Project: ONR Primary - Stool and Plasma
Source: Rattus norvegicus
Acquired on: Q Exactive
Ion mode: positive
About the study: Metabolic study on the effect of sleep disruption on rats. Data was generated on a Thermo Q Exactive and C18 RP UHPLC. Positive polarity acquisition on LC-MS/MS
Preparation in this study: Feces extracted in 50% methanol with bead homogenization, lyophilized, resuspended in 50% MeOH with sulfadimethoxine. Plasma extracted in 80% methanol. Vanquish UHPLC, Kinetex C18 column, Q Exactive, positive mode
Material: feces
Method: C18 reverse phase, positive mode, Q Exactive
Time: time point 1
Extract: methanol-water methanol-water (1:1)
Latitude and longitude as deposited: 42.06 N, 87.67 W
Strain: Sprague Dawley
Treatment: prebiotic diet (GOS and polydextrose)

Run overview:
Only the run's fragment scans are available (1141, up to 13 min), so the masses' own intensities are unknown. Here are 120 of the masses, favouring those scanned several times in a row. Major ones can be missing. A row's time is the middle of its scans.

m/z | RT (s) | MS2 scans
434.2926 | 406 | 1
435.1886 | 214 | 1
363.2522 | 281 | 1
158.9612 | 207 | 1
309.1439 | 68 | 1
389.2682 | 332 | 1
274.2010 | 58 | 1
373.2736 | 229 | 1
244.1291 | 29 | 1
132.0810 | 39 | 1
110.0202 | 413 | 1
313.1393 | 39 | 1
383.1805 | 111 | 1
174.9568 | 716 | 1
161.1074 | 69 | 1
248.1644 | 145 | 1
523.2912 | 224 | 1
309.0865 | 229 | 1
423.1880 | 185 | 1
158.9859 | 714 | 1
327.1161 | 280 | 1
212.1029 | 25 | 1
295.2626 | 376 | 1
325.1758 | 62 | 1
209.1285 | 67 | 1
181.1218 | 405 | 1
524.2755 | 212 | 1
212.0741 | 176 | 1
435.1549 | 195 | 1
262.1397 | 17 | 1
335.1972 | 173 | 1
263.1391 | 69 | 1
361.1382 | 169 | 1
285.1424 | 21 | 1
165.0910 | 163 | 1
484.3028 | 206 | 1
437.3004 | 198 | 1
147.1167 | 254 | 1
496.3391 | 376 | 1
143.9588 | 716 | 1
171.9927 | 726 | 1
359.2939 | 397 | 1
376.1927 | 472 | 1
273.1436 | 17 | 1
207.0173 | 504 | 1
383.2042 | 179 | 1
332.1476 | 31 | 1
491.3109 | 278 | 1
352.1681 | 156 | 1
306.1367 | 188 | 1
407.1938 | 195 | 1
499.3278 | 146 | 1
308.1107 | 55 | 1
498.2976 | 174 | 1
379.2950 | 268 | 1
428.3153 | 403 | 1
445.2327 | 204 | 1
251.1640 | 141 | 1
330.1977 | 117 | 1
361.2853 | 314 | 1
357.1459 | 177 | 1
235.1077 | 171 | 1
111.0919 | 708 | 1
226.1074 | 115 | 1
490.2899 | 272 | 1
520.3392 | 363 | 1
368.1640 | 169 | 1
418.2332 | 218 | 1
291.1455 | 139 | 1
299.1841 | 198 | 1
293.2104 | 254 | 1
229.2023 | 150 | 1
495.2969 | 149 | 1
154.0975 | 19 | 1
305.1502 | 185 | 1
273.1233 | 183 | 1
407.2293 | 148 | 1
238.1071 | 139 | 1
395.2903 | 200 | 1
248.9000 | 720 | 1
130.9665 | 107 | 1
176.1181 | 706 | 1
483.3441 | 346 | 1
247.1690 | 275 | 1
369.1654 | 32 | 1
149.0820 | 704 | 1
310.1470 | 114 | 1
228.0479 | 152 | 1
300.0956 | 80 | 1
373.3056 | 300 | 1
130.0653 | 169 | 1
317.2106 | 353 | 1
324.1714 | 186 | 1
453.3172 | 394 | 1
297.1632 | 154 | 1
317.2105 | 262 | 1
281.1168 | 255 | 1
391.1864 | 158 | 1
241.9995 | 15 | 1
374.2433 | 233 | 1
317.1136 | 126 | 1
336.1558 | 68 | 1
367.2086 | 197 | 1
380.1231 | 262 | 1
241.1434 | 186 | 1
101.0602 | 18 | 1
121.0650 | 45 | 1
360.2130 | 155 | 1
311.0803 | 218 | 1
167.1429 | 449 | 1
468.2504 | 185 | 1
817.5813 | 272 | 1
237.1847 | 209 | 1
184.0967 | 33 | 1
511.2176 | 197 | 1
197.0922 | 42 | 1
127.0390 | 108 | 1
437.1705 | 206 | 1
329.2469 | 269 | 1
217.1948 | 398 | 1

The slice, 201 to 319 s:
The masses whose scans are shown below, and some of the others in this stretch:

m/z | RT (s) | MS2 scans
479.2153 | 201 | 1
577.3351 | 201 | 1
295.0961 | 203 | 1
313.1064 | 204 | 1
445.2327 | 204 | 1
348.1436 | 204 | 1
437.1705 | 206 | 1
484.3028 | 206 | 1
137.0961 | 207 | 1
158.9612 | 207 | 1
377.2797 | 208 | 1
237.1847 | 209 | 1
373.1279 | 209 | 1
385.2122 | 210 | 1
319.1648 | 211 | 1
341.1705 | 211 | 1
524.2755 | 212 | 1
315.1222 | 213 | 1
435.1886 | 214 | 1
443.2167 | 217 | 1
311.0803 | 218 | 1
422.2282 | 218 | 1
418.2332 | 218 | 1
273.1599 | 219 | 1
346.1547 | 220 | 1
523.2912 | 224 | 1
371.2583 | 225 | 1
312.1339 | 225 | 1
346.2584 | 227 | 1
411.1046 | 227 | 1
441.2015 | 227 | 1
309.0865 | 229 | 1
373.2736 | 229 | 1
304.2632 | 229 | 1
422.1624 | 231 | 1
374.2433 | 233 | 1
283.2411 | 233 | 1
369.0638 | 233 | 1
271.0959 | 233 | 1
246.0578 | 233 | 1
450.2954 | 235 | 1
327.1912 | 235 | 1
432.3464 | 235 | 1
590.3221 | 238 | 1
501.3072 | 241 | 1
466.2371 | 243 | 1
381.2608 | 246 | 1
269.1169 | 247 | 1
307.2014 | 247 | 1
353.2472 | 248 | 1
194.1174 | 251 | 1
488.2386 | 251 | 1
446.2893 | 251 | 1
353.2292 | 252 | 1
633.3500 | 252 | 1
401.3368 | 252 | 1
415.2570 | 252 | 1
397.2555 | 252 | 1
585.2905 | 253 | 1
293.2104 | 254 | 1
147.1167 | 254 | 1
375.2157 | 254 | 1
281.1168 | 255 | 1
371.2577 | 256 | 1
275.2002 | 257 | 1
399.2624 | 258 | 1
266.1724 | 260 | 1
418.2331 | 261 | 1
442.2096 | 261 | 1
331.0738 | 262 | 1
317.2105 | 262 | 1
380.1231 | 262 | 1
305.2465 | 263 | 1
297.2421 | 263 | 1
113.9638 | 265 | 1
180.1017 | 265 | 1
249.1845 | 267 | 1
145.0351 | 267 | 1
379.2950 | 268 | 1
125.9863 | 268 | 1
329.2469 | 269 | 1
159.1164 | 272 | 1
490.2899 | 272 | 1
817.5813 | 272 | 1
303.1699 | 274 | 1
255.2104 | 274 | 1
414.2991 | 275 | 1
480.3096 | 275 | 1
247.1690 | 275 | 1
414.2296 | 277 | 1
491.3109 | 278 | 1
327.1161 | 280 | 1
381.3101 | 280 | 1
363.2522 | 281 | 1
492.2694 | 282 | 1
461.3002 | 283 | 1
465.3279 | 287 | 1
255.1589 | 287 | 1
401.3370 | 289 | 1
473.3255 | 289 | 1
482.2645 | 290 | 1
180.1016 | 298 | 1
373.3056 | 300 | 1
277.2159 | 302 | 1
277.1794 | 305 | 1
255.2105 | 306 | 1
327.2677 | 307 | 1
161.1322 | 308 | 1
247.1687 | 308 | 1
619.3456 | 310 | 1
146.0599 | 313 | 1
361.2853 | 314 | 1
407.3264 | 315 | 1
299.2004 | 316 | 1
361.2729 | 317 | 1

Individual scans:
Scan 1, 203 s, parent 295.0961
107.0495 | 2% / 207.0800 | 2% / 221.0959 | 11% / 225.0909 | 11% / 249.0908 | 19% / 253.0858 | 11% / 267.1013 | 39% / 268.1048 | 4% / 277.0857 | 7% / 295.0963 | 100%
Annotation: Composition C18H15O4+; not identified further.
Annotated peaks:
- 107.0495 C7H7O+
- 207.0800 C15H11O+
- 221.0959 C16H13O+
- 225.0909 C15H13O2+
- 249.0908 C17H13O2+
- 253.0858 C16H13O3+
- 267.1013 C17H15O3+
- 277.0857 C18H13O3+
- 295.0963 C18H15O4+ precursor

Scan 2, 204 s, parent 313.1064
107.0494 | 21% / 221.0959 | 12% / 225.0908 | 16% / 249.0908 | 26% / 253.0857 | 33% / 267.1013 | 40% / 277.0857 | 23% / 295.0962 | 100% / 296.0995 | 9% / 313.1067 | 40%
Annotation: Likely formula C18H16O5 ([M+H]+, ion C18H17O5+).
Annotated peaks:
- 107.0494 C7H7O+
- 221.0959 C16H13O+
- 225.0908 C15H13O2+
- 249.0908 C17H13O2+
- 253.0857 C16H13O3+
- 267.1013 C17H15O3+
- 277.0857 C18H13O3+
- 295.0962 C18H15O4+
- 313.1067 C18H17O5+ precursor

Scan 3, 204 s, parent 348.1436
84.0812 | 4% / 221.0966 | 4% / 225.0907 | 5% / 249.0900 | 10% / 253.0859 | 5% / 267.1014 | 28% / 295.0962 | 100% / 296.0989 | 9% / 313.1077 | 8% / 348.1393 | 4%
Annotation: Likely formula C18H18O6 ([M+NH4]+, ion C18H22NO6+).
Structure candidates for C18H18O6 [M+NH4]+, most likely first:
- O=C(O)CCc1ccc(O)c(-c2cc(CCC(=O)O)ccc2O)c1 (0.09)
- 2,2-bis(3-hydroxyphenyl)hexanedioic acid, O=C(O)CCCC(C(=O)O)(c1cccc(O)c1)c1cccc(O)c1 (0.04)
- O=C(O)CCc1cccc(O)c1-c1c(O)cccc1CCC(=O)O (in silico) (0.03)
- other (0.84)
Annotated peaks:
- 221.0966 C16H13O+
- 225.0907 C15H13O2+
- 253.0859 C16H13O3+
- 267.1014 C17H15O3+
- 295.0962 C18H15O4+
- 313.1077 C18H17O5+

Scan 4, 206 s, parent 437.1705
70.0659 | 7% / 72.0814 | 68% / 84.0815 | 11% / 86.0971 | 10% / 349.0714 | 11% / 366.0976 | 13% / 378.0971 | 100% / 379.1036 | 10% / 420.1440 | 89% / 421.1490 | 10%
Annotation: Ion formula probably C24H25N2O6+.
Annotated peaks:
- 70.0659 C4H8N+
- 72.0814 C4H10N+
- 84.0815 C5H10N+
- 86.0971 C5H12N+
- 349.0714 C20H13O6+
- 366.0976 C20H16NO6+
- 378.0971 C21H16NO6+
- 420.1440 C24H22NO6+

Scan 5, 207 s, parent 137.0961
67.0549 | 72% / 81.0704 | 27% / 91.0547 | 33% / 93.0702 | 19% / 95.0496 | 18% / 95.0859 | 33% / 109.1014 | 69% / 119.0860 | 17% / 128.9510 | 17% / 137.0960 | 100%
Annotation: Composition C9H13O+; not identified further.
Annotated peaks:
- 67.0549 C5H7+
- 81.0704 C6H9+
- 91.0547 C7H7+
- 93.0702 C7H9+
- 95.0496 C6H7O+
- 95.0859 C7H11+
- 109.1014 C8H13+
- 119.0860 C9H11+
- 137.0960 C9H13O+ precursor

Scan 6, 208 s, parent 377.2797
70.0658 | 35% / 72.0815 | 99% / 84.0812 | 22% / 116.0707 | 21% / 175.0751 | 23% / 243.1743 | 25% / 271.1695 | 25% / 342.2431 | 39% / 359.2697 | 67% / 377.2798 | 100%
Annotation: Likely formula C22H36N2O3 ([M+H]+, ion C22H37N2O3+).
Annotated peaks:
- 70.0658 C4H8N+
- 72.0815 C4H10N+
- 84.0812 C5H10N+
- 116.0707 C5H10NO2+
- 175.0751 C11H11O2+
- 243.1743 C17H23O+
- 342.2431 C22H32NO2+
- 359.2697 C22H35N2O2+
- 377.2798 C22H37N2O3+ precursor

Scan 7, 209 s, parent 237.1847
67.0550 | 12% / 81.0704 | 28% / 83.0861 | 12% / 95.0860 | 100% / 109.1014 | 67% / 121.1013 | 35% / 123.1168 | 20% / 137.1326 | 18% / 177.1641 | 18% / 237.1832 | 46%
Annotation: Composition C15H25O2+; not identified further.
Annotated peaks:
- 67.0550 C5H7+
- 81.0704 C6H9+
- 83.0861 C6H11+
- 95.0860 C7H11+
- 109.1014 C8H13+
- 121.1013 C9H13+
- 123.1168 C9H15+
- 137.1326 C10H17+
- 177.1641 C13H21+
- 237.1832 C15H25O2+ precursor

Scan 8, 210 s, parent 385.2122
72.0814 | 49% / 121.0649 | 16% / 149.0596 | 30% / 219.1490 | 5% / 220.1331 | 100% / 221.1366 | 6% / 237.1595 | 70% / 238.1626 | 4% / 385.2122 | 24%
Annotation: Composition C22H29N2O4+; not identified further.
Annotated peaks:
- 72.0814 C4H10N+
- 121.0649 C8H9O+
- 149.0596 C9H9O2+
- 219.1490 C13H19N2O+
- 220.1331 C13H18NO2+
- 237.1595 C13H21N2O2+
- 385.2122 C22H29N2O4+ precursor

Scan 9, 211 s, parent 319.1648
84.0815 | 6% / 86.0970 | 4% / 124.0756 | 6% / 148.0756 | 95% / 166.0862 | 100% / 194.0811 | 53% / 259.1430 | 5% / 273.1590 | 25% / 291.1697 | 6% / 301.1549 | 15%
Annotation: Likely formula C17H22N2O4 ([M+H]+, ion C17H23N2O4+).
Annotated peaks:
- 84.0815 C5H10N+
- 86.0970 C5H12N+
- 124.0756 C7H10NO+
- 148.0756 C9H10NO+
- 166.0862 C9H12NO2+
- 194.0811 C10H12NO3+
- 301.1549 C17H21N2O3+

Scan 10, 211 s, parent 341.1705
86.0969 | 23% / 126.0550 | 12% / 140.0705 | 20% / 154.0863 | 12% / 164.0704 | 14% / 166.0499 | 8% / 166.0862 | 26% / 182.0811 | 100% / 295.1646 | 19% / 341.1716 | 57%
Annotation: Composition C16H25N2O6+; not identified further. Class: Carboxylic acids and derivatives.
Annotated peaks:
- 86.0969 C5H12N+
- 126.0550 C6H8NO2+
- 140.0705 C7H10NO2+
- 154.0863 C8H12NO2+
- 164.0704 C9H10NO2+
- 166.0499 C8H8NO3+
- 166.0862 C9H12NO2+
- 182.0811 C9H12NO3+
- 341.1716 C16H25N2O6+ precursor

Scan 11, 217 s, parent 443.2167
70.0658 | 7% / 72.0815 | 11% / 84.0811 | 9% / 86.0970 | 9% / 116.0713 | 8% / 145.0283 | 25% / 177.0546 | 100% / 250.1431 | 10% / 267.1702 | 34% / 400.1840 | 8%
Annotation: Composition C24H31N2O6+; not identified further. Class: Cinnamic acids and derivatives.
Annotated peaks:
- 70.0658 C4H8N+
- 72.0815 C4H10N+
- 84.0811 C5H10N+
- 86.0970 C5H12N+
- 116.0713 C5H10NO2+
- 145.0283 C9H5O2+
- 177.0546 C10H9O3+
- 267.1702 C14H23N2O3+

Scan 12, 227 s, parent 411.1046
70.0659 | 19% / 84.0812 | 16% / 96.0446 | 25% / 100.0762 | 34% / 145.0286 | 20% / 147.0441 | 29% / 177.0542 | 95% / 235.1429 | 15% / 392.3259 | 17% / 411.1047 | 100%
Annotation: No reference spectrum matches. No confident formula. Fragments with one fitting formula: 100.0762 C5H10NO+, 96.0446 C5H6NO+, 84.0812 C5H10N+, 70.0659 C4H8N+. Often a marker: 84.0812 (lysine or pipecolate immonium), 70.0659 (proline immonium); isomers are possible.

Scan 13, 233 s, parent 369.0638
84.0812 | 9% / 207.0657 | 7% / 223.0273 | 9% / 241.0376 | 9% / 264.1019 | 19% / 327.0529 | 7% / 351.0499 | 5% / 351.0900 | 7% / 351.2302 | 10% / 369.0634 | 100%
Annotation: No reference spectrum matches. No confident formula. Fragments with one fitting formula: 84.0812 C5H10N+. Often a marker: 84.0812 (lysine or pipecolate immonium); isomers are possible.

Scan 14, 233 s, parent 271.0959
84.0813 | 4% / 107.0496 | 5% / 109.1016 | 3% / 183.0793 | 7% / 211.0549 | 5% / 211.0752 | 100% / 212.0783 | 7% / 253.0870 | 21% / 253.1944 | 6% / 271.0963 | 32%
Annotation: Composition C16H15O4+; not identified further.
Annotated peaks:
- 107.0496 C7H7O+
- 211.0752 C14H11O2+
- 253.0870 C16H13O3+
- 271.0963 C16H15O4+ precursor

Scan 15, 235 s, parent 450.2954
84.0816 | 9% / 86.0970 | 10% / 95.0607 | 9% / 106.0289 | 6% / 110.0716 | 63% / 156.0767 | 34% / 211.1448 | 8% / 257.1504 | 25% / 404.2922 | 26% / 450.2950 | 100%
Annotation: Likely formula C24H39N3O5 ([M+H]+, ion C24H40N3O5+). Class: Carboxylic acids and derivatives.
Annotated peaks:
- 84.0816 C5H10N+
- 86.0970 C5H12N+
- 95.0607 C5H7N2+
- 106.0289 C6H4NO+
- 110.0716 C5H8N3+
- 156.0767 C6H10N3O2+
- 211.1448 C11H19N2O2+
- 257.1504 C12H21N2O4+
- 404.2922 C23H38N3O3+
- 450.2950 C24H40N3O5+ precursor

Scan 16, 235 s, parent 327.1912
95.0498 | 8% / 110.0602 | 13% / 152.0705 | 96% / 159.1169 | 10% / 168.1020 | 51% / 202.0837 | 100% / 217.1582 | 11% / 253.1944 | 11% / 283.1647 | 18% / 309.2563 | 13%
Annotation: Formula only (level 4): C16H26N2O5, [M+H]+.
Annotated peaks:
- 95.0498 C6H7O+
- 110.0602 C6H8NO+
- 152.0705 C8H10NO2+
- 159.1169 C12H15+
- 168.1020 C9H14NO2+
- 217.1582 C15H21O+

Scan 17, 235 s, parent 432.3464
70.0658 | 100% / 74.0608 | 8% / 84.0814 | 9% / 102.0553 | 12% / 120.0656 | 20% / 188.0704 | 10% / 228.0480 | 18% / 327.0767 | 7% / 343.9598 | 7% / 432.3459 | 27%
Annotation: Ion formula probably C27H46NO3+.
Annotated peaks:
- 70.0658 C4H8N+
- 74.0608 C3H8NO+
- 84.0814 C5H10N+
- 102.0553 C4H8NO2+
- 120.0656 C4H10NO3+
- 188.0704 C11H10NO2+
- 432.3459 C27H46NO3+ precursor

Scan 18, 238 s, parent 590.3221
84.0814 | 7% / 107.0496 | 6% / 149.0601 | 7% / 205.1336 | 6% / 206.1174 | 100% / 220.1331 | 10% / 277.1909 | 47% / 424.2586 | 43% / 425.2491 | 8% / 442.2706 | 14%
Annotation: Likely formula C34H43N3O6 ([M+H]+, ion C34H44N3O6+). Class: Phenols.
Structure candidates for C34H43N3O6 [M+H]+, most likely first:
- O=C(CCc1ccc(O)cc1)NCCCCN(CCCNC(=O)CCc1ccc(O)cc1)C(=O)CCc1ccc(O)cc1 (in silico) (0.20)
- other (0.80)
Annotated peaks:
- 84.0814 C5H10N+
- 107.0496 C7H7O+
- 149.0601 C9H9O2+
- 205.1336 C12H17N2O+
- 206.1174 C12H16NO2+
- 220.1331 C13H18NO2+
- 277.1909 C16H25N2O2+
- 424.2586 C22H36N2O6+•
- 425.2491 C30H33O2+
- 442.2706 C25H36N3O4+

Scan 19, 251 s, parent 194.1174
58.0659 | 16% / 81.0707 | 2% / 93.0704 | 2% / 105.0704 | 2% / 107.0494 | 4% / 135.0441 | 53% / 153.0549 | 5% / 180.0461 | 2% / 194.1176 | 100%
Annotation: [M]+ of C11H16NO2; best candidate, uncertain: (4-carboxyphenyl)methyl-trimethylazanium, C[N+](C)(C)Cc1ccc(C(=O)O)cc1.
Structure candidates for C11H16NO2 [M]+, most likely first:
- (4-carboxyphenyl)methyl-trimethylazanium, C[N+](C)(C)Cc1ccc(C(=O)O)cc1 (0.57)
- (3-carboxyphenyl)methyl-trimethylazanium, C[N+](C)(C)Cc1cccc(C(=O)O)c1 (0.06)
- other (0.37)
Annotated peaks:
- 58.0659 C3H8N+
- 81.0707 C6H9+
- 107.0494 C7H7O+
- 135.0441 C8H7O2+
- 194.1176 C11H16NO2+ precursor

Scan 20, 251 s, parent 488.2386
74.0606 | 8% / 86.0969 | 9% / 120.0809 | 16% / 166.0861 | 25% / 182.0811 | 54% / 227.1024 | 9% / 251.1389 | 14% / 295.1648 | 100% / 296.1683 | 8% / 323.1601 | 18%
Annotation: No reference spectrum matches. Formula candidates: C25H34N3O7+, score 0.38. Fragments with one fitting formula: 120.0809 C8H10N+, 86.0969 C5H12N+, 74.0606 C3H8NO+. Often a marker: 120.0809 (phenylalanine immonium); isomers are possible.

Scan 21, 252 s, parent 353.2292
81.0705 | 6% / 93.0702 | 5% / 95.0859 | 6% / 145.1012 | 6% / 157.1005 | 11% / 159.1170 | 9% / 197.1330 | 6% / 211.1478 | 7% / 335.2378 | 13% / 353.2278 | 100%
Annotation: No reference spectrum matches. No confident formula. Fragments with one fitting formula: 159.1170 C12H15+, 145.1012 C11H13+, 95.0859 C7H11+, 93.0702 C7H9+, 81.0705 C6H9+.

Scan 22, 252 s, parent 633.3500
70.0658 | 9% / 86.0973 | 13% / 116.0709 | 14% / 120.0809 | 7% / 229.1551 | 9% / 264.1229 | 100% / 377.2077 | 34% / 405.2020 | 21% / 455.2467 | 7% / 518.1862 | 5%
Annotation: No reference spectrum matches. Formula candidates: C35H50N2NaO7+, score 0.09. Fragments with one fitting formula: 120.0809 C8H10N+, 116.0709 C5H10NO2+, 70.0658 C4H8N+.

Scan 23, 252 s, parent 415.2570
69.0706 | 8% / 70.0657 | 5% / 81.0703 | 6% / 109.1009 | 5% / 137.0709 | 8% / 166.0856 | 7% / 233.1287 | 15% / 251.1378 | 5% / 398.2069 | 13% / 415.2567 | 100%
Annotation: Likely formula C22H36N2O4 ([M+Na]+, ion C22H36N2NaO4+). Another ion of the same compound would help confirm this.
Annotated peaks:
- 69.0706 C5H9+
- 70.0657 C4H8N+
- 81.0703 C6H9+
- 109.1009 C8H13+
- 137.0709 C7H9N2O+
- 233.1287 C13H17N2O2+
- 251.1378 C11H20N2NaO3+
- 415.2567 C22H36N2NaO4+ precursor

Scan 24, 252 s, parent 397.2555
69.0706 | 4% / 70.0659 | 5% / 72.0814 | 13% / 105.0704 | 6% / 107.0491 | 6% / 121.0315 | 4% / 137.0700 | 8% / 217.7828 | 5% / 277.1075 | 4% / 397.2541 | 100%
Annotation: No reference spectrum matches. No confident formula. Fragments with one fitting formula: 107.0491 C7H7O+, 105.0704 C8H9+, 72.0814 C4H10N+, 69.0706 C5H9+.

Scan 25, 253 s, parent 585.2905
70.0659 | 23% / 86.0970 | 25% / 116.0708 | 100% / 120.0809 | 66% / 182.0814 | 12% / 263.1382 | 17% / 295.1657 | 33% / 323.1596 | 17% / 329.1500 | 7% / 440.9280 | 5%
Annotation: Likely formula C30H40N4O8 ([M+H]+, ion C30H41N4O8+). Class: Carboxylic acids and derivatives.
Annotated peaks:
- 70.0659 C4H8N+
- 86.0970 C5H12N+
- 116.0708 C5H10NO2+
- 120.0809 C8H10N+
- 182.0814 C9H12NO3+
- 295.1657 C15H23N2O4+
- 323.1596 C16H23N2O5+
- 329.1500 C18H21N2O4+

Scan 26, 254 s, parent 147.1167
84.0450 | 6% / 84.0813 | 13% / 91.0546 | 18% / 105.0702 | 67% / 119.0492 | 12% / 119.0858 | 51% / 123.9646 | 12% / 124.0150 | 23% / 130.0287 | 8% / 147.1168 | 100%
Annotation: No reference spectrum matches. No confident formula. Neutral losses: C2H4 to 119.0858, C3H6 to 105.0702, C4H8 to 91.0546. Fragments with one fitting formula: 119.0858 C9H11+, 105.0702 C8H9+, 91.0546 C7H7+. Often a marker: 91.0546 (benzyl or tropylium); isomers are possible.

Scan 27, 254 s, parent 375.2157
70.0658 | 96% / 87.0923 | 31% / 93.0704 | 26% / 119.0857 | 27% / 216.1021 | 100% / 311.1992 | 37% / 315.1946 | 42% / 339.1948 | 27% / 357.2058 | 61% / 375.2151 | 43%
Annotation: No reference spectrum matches. No confident formula. Neutral losses: H2O to 357.2058, 2 H2O to 339.1948, C2H4O2 to 315.1946. Fragments with one fitting formula: 119.0857 C9H11+, 93.0704 C7H9+, 87.0923 C4H11N2+, 70.0658 C4H8N+. Often a marker: 70.0658 (proline immonium); isomers are possible.

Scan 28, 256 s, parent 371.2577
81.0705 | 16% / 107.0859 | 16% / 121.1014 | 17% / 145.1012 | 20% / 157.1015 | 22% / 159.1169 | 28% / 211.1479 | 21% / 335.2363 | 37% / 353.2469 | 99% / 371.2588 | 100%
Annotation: Likely formula C24H38O5 ([M+H-2H2O]+, ion C24H35O3+). Class: Steroids and steroid derivatives.
Structure candidates for C24H38O5 [M+H-2H2O]+, most likely first:
- CC(CCC(=O)O)C1CCC2C3C(=CC(O)C12C)C1(C)CCC(O)CC1CC3O (0.12)
- CC(CCC(=O)O)C1CCC2C3C(=O)C(O)C4CC(O)CCC4(C)C3CCC12C (0.10)
- CC(CCC(=O)O)C1CCC2C3C(O)C=C4CC(O)CCC4(C)C3C(O)CC12C (0.03)
- other (0.75)
Annotated peaks:
- 81.0705 C6H9+
- 107.0859 C8H11+
- 121.1014 C9H13+
- 145.1012 C11H13+
- 157.1015 C12H13+
- 159.1169 C12H15+
- 211.1479 C16H19+
- 353.2469 C24H33O2+
- 371.2588 C24H35O3+ precursor

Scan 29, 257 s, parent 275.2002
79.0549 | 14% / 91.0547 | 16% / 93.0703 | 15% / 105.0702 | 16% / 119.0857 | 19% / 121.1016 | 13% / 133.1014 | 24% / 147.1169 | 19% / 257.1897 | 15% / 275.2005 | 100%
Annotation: Lipid FA 18:4;O (C18H28O3, [M+H-H2O]+), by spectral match. (fatty acid).
Annotated peaks:
- 79.0549 C6H7+
- 91.0547 C7H7+
- 93.0703 C7H9+
- 105.0702 C8H9+
- 119.0857 C9H11+
- 121.1016 C9H13+
- 133.1014 C10H13+
- 147.1169 C11H15+
- 257.1897 C18H25O+
- 275.2005 C18H27O2+ precursor

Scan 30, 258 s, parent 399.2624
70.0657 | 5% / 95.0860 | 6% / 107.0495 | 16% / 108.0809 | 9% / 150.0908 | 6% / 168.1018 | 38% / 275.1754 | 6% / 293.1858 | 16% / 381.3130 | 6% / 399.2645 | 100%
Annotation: Ion formula probably C22H36N2NaO3+. Another ion of the same compound would help confirm this.
Annotated peaks:
- 70.0657 C4H8N+
- 95.0860 C7H11+
- 107.0495 C7H7O+
- 108.0809 C7H10N+
- 150.0908 C9H12NO+
- 168.1018 C9H14NO2+
- 275.1754 C16H23N2O2+
- 293.1858 C16H25N2O3+
- 399.2645 C22H36N2NaO3+ precursor

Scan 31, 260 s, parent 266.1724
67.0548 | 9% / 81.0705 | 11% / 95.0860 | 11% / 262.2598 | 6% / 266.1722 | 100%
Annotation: Likely formula C13H25NO3 ([M+Na]+, ion C13H25NNaO3+). Class: Fatty Acyls. Another ion of the same compound would help confirm this.
Annotated peaks:
- 67.0548 C5H7+
- 81.0705 C6H9+
- 95.0860 C7H11+
- 266.1722 C13H25NNaO3+ precursor

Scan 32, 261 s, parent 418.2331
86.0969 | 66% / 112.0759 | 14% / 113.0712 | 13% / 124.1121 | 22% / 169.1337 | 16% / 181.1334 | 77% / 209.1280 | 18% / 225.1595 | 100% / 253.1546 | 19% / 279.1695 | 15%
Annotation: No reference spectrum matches. No confident formula. Fragments with one fitting formula: 169.1337 C9H17N2O+, 124.1121 C8H14N+, 113.0712 C5H9N2O+, 112.0759 C6H10NO+, 86.0969 C5H12N+. Often a marker: 86.0969 (leucine or isoleucine immonium); isomers are possible.

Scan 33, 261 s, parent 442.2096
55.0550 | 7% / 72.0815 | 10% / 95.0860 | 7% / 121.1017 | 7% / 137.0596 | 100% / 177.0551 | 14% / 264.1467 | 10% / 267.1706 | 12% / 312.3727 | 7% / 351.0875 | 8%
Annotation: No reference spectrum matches. Formula candidates: C25H29N3NaO3+, score 0.17. Fragments with one fitting formula: 121.1017 C9H13+, 95.0860 C7H11+, 72.0815 C4H10N+, 55.0550 C4H7+.

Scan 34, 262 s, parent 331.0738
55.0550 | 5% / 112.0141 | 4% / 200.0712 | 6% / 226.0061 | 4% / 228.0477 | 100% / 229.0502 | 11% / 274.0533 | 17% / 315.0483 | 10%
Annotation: Ion formula probably C16H15N2O4S+. Class: Carboxylic acids and derivatives.
Structure candidates for C16H14N2O4S [M+H]+, most likely first:
- CC(C(=O)NCC(=O)O)c1ccc2oc(-c3cccs3)nc2c1 (in silico) (0.12)
- other (0.88)
Annotated peaks:
- 55.0550 C4H7+
- 200.0712 C12H10NO2+
- 228.0477 C13H10NOS+
- 274.0533 C14H12NO3S+

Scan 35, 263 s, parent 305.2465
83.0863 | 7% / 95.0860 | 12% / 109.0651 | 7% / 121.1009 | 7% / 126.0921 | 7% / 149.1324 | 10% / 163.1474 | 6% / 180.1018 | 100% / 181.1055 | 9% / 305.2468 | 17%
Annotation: Composition C20H33O2+; not identified further. Some main peaks are unassigned, so the spectrum may be mixed.

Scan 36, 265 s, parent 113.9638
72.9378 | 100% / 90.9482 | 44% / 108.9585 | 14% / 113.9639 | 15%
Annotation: Reads as iron adduct ion (FeC2H4NO+).

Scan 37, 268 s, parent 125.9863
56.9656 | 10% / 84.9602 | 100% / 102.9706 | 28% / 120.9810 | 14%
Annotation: Reads as calcium adduct ion (CaC3H4NO2+).

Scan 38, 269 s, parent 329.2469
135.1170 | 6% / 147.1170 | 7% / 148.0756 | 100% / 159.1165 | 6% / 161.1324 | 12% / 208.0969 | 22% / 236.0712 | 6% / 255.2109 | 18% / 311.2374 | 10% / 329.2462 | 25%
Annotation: Composition C22H33O2+; not identified further. Some main peaks are unassigned, so the spectrum may be mixed.

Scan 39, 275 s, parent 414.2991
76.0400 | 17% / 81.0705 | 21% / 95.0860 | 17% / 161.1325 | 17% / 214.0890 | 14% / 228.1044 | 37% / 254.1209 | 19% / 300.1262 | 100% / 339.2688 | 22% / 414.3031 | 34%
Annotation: Composition C26H40NO3+; not identified further.
Structure candidates for C26H41NO4 [M+H-H2O]+, most likely first:
- CC(CCC(=O)NCC(=O)O)C1CCC2C3CC=C4CC(O)CCC4(C)C3CCC12C (0.10)
- other (0.90)
Annotated peaks:
- 76.0400 C2H6NO2+
- 81.0705 C6H9+
- 95.0860 C7H11+
- 161.1325 C12H17+
- 339.2688 C24H35O+
- 414.3031 C26H40NO3+ precursor

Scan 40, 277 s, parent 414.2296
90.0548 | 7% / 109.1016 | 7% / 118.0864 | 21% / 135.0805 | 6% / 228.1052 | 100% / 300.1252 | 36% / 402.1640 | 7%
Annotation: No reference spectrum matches. No confident formula. Fragments with one fitting formula: 135.0805 C9H11O+, 118.0864 C5H12NO2+, 109.1016 C8H13+, 90.0548 C3H8NO2+.

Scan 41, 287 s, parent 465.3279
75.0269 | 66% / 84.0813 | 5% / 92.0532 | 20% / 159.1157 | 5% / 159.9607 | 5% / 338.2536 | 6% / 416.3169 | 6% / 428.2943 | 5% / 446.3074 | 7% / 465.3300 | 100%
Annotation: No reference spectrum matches. No confident formula. Fragments with one fitting formula: 84.0813 C5H10N+.

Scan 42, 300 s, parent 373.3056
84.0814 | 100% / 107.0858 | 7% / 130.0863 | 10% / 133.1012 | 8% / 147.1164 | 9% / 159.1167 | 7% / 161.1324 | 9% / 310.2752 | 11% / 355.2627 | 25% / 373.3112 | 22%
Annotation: Likely formula C20H40N2O4 ([M+H]+, ion C20H41N2O4+). A better scan would help confirm this.
Annotated peaks:
- 84.0814 C5H10N+
- 107.0858 C8H11+
- 130.0863 C6H12NO2+
- 133.1012 C10H13+
- 147.1164 C11H15+
- 159.1167 C12H15+
- 161.1324 C12H17+
- 310.2752 C19H36NO2+
- 373.3112 C20H41N2O4+ precursor

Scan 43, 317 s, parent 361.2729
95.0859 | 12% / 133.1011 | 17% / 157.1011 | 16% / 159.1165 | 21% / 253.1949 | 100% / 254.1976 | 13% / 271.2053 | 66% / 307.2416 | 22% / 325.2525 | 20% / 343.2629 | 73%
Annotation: Composition C23H37O3+; not identified further. Class: Steroids and steroid derivatives.
Annotated peaks:
- 95.0859 C7H11+
- 133.1011 C10H13+
- 157.1011 C12H13+
- 159.1165 C12H15+
- 271.2053 C19H27O+
- 307.2416 C23H31+
- 325.2525 C23H33O+
- 343.2629 C23H35O2+

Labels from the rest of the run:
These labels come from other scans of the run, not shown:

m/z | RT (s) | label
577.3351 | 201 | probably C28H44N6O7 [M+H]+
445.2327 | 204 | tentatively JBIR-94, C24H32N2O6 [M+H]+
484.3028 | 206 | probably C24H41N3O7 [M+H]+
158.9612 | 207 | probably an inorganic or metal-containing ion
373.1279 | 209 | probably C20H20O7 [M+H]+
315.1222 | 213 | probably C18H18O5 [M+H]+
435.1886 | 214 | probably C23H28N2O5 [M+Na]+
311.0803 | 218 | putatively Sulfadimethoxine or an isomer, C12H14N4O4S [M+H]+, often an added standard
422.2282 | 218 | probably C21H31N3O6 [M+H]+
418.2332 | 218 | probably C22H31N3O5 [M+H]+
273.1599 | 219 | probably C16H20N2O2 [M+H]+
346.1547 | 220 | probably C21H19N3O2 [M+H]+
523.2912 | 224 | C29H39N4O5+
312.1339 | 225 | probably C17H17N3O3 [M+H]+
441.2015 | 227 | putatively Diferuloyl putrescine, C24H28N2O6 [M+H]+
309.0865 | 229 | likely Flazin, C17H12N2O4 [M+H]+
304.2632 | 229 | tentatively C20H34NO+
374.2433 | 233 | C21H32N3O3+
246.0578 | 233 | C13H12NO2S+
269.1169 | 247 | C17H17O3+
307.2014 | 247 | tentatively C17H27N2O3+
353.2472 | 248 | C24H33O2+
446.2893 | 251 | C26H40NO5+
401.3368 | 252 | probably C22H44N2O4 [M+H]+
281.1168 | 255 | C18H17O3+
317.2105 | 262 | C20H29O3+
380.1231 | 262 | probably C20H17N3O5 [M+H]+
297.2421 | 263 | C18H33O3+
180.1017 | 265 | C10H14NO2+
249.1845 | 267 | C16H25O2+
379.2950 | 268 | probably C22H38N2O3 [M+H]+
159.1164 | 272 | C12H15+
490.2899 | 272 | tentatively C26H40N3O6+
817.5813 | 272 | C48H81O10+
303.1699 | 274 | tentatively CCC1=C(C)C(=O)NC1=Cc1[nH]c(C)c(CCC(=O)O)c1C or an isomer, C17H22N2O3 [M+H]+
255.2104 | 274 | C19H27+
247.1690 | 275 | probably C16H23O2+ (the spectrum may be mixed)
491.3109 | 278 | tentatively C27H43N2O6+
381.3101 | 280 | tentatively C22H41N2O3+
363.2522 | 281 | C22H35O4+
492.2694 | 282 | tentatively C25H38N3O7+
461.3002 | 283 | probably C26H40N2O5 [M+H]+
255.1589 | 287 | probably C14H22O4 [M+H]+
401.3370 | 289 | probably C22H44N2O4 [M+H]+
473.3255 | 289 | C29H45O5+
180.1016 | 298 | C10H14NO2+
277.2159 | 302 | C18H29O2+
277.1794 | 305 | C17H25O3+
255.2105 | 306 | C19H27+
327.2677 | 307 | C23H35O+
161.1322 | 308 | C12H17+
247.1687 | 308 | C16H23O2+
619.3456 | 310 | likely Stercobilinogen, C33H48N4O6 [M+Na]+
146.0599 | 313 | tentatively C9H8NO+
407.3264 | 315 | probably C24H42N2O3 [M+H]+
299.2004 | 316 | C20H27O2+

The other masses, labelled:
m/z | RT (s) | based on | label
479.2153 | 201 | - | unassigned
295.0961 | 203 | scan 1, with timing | probably [M+H-H2O]+ of the molecule that gives 313.1064 (C18H16O5)
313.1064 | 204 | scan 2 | probably C18H16O5 [M+H]+
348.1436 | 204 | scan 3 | probably C18H18O6 [M+NH4]+
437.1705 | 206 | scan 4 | tentatively C24H25N2O6+
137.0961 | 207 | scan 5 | C9H13O+
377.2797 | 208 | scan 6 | probably C22H36N2O3 [M+H]+
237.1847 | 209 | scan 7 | C15H25O2+
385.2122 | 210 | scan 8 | C22H29N2O4+
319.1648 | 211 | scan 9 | probably C17H22N2O4 [M+H]+
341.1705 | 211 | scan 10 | C16H25N2O6+
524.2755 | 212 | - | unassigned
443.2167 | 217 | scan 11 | C24H31N2O6+
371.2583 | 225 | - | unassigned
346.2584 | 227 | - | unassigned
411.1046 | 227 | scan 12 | unassigned
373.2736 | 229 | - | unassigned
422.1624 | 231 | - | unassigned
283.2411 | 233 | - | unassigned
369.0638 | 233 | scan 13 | unassigned
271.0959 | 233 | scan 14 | C16H15O4+
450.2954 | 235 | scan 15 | probably C24H39N3O5 [M+H]+
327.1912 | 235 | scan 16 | probably C16H26N2O5 [M+H]+
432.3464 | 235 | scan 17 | tentatively C27H46NO3+
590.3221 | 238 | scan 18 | probably C34H43N3O6 [M+H]+
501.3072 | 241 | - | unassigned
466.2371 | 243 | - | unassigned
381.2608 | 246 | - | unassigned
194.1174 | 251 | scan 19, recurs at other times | tentatively (4-carboxyphenyl)methyl-trimethylazanium, C11H16NO2 [M]+, usually a lab contaminant (perhaps background, or a peak's tail)
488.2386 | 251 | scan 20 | unassigned
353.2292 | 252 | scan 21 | unassigned
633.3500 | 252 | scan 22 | unassigned
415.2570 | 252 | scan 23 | probably C22H36N2O4 [M+Na]+
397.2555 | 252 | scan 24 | unassigned
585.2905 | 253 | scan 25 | probably C30H40N4O8 [M+H]+
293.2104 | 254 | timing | probably [M+H]+ of the molecule that gives 275.2002 (putatively FA 18:4;O)
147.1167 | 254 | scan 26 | unassigned
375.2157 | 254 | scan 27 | unassigned
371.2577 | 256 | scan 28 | probably C24H38O5 [M+H-2H2O]+
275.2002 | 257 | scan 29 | putatively FA 18:4;O, C18H28O3 [M+H-H2O]+
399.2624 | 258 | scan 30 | tentatively C22H36N2NaO3+
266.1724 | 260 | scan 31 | probably C13H25NO3 [M+Na]+
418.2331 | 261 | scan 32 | unassigned
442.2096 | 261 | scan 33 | unassigned
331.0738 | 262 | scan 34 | tentatively C16H15N2O4S+
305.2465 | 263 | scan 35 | probably C20H33O2+ (the spectrum may be mixed)
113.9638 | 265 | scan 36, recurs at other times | probably an iron adduct ion (perhaps background, or a peak's tail)
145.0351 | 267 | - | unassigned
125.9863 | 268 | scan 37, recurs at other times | probably a calcium adduct ion (perhaps background, or a peak's tail)
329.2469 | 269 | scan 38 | probably C22H33O2+ (the spectrum may be mixed)
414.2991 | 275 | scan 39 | C26H40NO3+
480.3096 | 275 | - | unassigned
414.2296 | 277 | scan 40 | unassigned
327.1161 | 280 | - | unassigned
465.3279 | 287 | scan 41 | unassigned
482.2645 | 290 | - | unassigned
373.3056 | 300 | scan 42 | probably C20H40N2O4 [M+H]+
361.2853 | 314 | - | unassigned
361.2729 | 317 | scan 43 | C23H37O3+

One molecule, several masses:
- At 204 s, 2 masses probably come from one molecule, C18H16O5: 313.1064 [M+H]+ and 295.0961 [M+H-H2O]+.
- At 257 s, 2 masses probably come from one molecule, putatively FA 18:4;O (C18H28O3): 275.2002 [M+H-H2O]+ and 293.2104 [M+H]+.